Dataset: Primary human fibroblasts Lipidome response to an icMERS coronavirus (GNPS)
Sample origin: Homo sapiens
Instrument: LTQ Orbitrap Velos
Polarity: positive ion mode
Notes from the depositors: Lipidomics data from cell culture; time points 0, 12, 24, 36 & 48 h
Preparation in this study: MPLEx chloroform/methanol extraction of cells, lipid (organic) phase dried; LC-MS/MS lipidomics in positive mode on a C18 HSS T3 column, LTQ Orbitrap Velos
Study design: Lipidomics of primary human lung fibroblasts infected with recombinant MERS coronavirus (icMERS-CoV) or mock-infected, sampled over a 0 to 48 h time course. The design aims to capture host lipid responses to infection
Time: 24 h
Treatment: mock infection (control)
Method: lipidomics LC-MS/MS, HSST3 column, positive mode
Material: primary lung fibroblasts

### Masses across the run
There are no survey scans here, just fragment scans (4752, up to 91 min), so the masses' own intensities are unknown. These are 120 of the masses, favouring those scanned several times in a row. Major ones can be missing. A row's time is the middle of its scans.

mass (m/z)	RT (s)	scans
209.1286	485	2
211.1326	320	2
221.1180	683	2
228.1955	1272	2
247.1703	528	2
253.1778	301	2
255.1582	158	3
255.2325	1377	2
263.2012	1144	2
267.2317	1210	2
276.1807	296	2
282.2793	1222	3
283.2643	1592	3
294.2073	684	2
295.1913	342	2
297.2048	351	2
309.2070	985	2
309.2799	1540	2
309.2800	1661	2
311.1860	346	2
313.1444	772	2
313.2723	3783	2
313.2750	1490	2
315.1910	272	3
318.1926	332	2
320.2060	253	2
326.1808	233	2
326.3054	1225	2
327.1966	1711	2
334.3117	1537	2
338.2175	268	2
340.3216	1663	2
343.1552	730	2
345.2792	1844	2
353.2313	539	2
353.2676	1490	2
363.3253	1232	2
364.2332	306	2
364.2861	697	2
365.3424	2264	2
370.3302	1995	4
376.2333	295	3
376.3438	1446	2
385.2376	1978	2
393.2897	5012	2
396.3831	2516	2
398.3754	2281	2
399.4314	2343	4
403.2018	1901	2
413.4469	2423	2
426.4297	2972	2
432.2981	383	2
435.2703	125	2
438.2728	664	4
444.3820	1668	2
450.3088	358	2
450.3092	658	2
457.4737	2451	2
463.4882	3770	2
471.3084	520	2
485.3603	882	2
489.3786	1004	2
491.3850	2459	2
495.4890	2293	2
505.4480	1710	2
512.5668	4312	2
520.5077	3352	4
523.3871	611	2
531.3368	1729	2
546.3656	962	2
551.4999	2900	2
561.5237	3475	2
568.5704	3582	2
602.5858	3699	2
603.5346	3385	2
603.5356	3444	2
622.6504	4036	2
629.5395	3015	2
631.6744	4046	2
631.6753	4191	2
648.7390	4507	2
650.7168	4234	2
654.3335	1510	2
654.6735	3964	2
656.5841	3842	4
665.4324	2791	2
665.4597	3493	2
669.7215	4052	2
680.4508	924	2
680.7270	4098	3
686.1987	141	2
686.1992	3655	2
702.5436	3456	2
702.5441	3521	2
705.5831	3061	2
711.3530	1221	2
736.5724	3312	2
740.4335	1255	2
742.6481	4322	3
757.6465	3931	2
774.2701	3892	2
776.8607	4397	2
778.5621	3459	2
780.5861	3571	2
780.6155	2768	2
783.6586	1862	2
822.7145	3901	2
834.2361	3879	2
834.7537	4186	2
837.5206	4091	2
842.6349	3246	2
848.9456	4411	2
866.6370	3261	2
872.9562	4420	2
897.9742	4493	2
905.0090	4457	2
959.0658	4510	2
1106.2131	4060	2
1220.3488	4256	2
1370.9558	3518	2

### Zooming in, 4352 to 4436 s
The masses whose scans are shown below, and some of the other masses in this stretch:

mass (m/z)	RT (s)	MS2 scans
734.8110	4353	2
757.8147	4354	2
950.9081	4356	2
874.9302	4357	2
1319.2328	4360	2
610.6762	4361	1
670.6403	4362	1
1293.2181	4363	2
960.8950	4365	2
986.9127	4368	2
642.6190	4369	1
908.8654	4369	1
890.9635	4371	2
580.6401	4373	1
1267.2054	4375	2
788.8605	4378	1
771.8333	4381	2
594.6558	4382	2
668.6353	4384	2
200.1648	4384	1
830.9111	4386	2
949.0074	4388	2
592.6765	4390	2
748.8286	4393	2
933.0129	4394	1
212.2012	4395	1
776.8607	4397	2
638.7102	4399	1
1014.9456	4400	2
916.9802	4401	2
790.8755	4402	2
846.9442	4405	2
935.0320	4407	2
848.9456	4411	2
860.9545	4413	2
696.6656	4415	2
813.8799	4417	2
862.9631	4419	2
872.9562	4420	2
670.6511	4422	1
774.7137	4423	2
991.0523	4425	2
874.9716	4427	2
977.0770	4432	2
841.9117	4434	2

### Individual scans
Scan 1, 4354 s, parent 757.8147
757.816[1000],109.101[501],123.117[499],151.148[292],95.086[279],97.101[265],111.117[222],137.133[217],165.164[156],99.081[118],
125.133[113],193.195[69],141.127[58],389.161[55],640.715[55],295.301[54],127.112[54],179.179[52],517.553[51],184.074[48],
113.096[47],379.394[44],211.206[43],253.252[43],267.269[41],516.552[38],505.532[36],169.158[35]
Candidate ion formulas, none certain: C53H105O+ 0.37. By mass alone: 165.164 C12H21+, 151.148 C11H19+, 137.133 C10H17+, 125.133 C9H17+, 123.117 C9H15+, 111.117 C8H15+, 109.101 C8H13+, 97.101 C7H13+, 95.086 C7H11+.

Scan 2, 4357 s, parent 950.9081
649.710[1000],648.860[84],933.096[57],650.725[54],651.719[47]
Ion formula probably C60H120NO6+. This scan alone may not settle the call. Confidence 0.72.

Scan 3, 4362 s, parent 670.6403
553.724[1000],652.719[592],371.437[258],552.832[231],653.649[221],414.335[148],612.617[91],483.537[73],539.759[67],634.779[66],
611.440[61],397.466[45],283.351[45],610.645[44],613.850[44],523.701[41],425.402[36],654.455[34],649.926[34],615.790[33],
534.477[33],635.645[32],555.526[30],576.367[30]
Reads as inorganic or metal-containing ion. This scan alone may not settle the call. Confidence 0.69.

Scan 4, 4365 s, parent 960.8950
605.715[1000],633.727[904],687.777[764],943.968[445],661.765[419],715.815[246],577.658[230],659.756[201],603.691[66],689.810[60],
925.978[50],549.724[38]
Ion formula probably C61H118NO6+.

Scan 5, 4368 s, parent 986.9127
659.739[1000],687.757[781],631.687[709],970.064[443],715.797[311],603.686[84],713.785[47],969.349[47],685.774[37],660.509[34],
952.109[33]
Ion formula probably C63H120NO6+. Confidence 0.79.
Fragment ions: m/z 603.686 C43H87+; m/z 659.739 C47H95+; m/z 713.785 C51H101+

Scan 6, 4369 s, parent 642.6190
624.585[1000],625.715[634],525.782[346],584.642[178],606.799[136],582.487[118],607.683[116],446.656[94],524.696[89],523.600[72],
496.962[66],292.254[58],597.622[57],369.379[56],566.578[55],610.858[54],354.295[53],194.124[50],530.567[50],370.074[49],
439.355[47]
Ion formula probably C43H80NO2+. This scan alone may not settle the call.

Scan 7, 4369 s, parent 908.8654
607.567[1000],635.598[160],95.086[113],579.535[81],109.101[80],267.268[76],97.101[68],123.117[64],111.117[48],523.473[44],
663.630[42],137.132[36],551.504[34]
triacylglycerol; TG 54:0; C57H110O6; [M+NH4]+.
Fragment ions: m/z 95.086 C7H11+; m/z 97.101 C7H13+; m/z 109.101 C8H13+; m/z 111.117 C8H15+; m/z 123.117 C9H15+; m/z 267.268 C18H35O+; m/z 523.473 C33H63O4+; m/z 579.535 C37H71O4+; m/z 607.567 C39H75O4+; m/z 635.598 C41H79O4+; m/z 663.630 C43H83O4+

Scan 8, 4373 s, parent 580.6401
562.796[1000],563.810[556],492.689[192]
Composition C39H82NO+; not identified further. This scan alone may not settle the call.

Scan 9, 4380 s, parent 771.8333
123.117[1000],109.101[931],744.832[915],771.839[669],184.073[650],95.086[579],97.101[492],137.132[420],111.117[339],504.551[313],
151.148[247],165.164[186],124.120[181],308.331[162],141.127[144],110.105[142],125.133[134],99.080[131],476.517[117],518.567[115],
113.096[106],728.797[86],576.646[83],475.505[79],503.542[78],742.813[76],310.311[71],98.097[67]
By mass alone: 137.132 C10H17+, 125.133 C9H17+, 123.117 C9H15+, 111.117 C8H15+, 109.101 C8H13+, 98.097 C6H12N+, 97.101 C7H13+, 95.086 C7H11+.

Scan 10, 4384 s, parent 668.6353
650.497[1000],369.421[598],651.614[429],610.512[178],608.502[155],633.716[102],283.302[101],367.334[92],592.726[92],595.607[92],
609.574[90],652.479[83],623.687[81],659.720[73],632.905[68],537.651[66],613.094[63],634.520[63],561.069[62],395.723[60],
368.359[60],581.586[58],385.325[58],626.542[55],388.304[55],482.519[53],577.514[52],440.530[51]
Ion formula probably C45H82NO2+. This scan alone may not settle the call.

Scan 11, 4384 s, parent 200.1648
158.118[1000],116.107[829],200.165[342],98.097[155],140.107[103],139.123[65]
C11H22NO2+; most likely C11H21NO2 as [M+H]+. No structure assigned. Confidence 0.74.
Fragment ions: m/z 98.097 C6H12N+ loss of C5H10O2; m/z 116.107 C6H14NO+ loss of C5H8O; m/z 140.107 C8H14NO+ loss of C3H8O; m/z 158.118 C8H16NO2+ loss of C3H6; m/z 200.165 precursor

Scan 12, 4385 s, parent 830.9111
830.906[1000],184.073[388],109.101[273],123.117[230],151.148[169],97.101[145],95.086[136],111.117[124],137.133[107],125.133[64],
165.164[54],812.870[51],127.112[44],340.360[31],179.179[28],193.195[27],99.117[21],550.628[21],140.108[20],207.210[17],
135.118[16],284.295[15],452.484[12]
By mass alone: 151.148 C11H19+, 137.133 C10H17+, 125.133 C9H17+, 123.117 C9H15+, 111.117 C8H15+, 109.101 C8H13+, 99.117 C7H15+, 97.101 C7H13+, 95.086 C7H11+.

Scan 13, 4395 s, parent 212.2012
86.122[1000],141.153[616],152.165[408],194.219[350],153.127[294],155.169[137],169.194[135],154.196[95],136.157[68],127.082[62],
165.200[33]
Ion formula probably C13H26NO+. This scan alone may not settle the call. Some main peaks are unassigned, so the spectrum may be mixed.

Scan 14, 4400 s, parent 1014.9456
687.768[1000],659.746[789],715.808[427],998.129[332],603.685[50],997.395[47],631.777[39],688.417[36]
Composition C65H124NO6+; not identified further. Confidence 0.96. Class: Glycerolipids.
Fragment ions: m/z 603.685 C43H87+; m/z 659.746 C47H95+; m/z 715.808 C51H103+

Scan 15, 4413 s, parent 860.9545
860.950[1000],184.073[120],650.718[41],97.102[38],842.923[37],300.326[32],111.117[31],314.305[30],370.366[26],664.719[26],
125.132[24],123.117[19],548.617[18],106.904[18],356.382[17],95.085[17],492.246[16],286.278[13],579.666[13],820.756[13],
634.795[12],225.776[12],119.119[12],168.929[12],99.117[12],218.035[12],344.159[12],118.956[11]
By mass alone: 125.132 C9H17+, 119.119 C5H15N2O+, 111.117 C8H15+, 99.117 C7H15+, 97.102 C7H13+.

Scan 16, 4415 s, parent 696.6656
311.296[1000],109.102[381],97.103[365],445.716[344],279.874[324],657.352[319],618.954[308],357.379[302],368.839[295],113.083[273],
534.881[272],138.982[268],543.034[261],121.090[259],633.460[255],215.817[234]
Ion formula probably C47H86NO2+.

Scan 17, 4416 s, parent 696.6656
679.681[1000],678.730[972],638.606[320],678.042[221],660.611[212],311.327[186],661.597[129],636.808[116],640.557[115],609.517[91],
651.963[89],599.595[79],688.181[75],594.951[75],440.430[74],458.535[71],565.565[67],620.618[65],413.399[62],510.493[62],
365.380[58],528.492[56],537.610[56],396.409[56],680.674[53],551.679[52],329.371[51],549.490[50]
Ion formula probably C47H86NO2+. This scan alone may not settle the call.

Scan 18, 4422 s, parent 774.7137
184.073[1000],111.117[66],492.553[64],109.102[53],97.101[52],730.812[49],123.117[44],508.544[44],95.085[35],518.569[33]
By mass alone: 111.117 C8H15+, 109.102 C8H13+, 97.101 C7H13+.

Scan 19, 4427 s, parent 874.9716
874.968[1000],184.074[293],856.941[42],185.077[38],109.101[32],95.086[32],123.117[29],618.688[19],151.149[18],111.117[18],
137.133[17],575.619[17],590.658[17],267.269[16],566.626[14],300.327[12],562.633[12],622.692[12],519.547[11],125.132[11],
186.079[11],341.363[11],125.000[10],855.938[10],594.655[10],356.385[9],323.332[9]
By mass alone: 151.149 C11H19+, 137.133 C10H17+, 123.117 C9H15+, 111.117 C8H15+, 109.101 C8H13+, 95.086 C7H11+.

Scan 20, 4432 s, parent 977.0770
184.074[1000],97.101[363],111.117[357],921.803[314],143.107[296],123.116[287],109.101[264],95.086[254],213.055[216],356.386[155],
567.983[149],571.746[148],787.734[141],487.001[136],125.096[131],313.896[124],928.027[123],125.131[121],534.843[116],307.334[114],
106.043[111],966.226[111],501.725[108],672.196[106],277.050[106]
By mass alone: 125.131 C9H17+, 111.117 C8H15+, 97.101 C7H13+, 95.086 C7H11+.

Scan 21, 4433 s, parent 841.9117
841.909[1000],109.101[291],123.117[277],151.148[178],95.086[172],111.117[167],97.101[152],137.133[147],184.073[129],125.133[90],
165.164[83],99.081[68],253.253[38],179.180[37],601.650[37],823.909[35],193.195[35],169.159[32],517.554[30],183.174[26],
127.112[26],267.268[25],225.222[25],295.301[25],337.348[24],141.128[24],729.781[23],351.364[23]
By mass alone: 165.164 C12H21+, 151.148 C11H19+, 137.133 C10H17+, 125.133 C9H17+, 123.117 C9H15+, 111.117 C8H15+, 109.101 C8H13+, 97.101 C7H13+, 95.086 C7H11+.

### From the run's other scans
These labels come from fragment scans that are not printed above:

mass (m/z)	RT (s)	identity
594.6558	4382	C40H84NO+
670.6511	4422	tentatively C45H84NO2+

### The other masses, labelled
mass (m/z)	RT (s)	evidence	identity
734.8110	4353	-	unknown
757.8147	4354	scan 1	unknown
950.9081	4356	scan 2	tentatively C60H120NO6+
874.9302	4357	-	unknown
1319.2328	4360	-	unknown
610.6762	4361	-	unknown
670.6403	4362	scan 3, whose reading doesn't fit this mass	unknown
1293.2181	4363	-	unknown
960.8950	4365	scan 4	tentatively C61H118NO6+
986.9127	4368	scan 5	tentatively C63H120NO6+
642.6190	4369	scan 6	tentatively C43H80NO2+
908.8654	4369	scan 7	TG 54:0, C57H110O6 [M+NH4]+
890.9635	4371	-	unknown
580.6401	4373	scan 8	probably C39H82NO+
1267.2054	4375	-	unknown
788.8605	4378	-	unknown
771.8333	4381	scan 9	unknown
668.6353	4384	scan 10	tentatively C45H82NO2+
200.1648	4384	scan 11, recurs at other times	probably C11H21NO2 [M+H]+ (perhaps background, or a peak's tail)
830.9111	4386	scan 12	unknown
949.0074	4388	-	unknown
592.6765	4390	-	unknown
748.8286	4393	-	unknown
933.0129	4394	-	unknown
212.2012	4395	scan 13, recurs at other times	tentatively C13H26NO+ (the spectrum may be mixed) (perhaps background, or a peak's tail)
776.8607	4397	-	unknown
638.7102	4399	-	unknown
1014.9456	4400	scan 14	C65H124NO6+
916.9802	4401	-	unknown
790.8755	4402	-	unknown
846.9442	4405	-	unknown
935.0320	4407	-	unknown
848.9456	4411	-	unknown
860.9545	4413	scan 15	unknown
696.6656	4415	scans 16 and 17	tentatively C47H86NO2+
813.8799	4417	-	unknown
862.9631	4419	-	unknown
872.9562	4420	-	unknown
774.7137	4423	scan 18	unknown
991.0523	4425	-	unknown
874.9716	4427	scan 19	unknown
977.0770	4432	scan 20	unknown
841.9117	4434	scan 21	unknown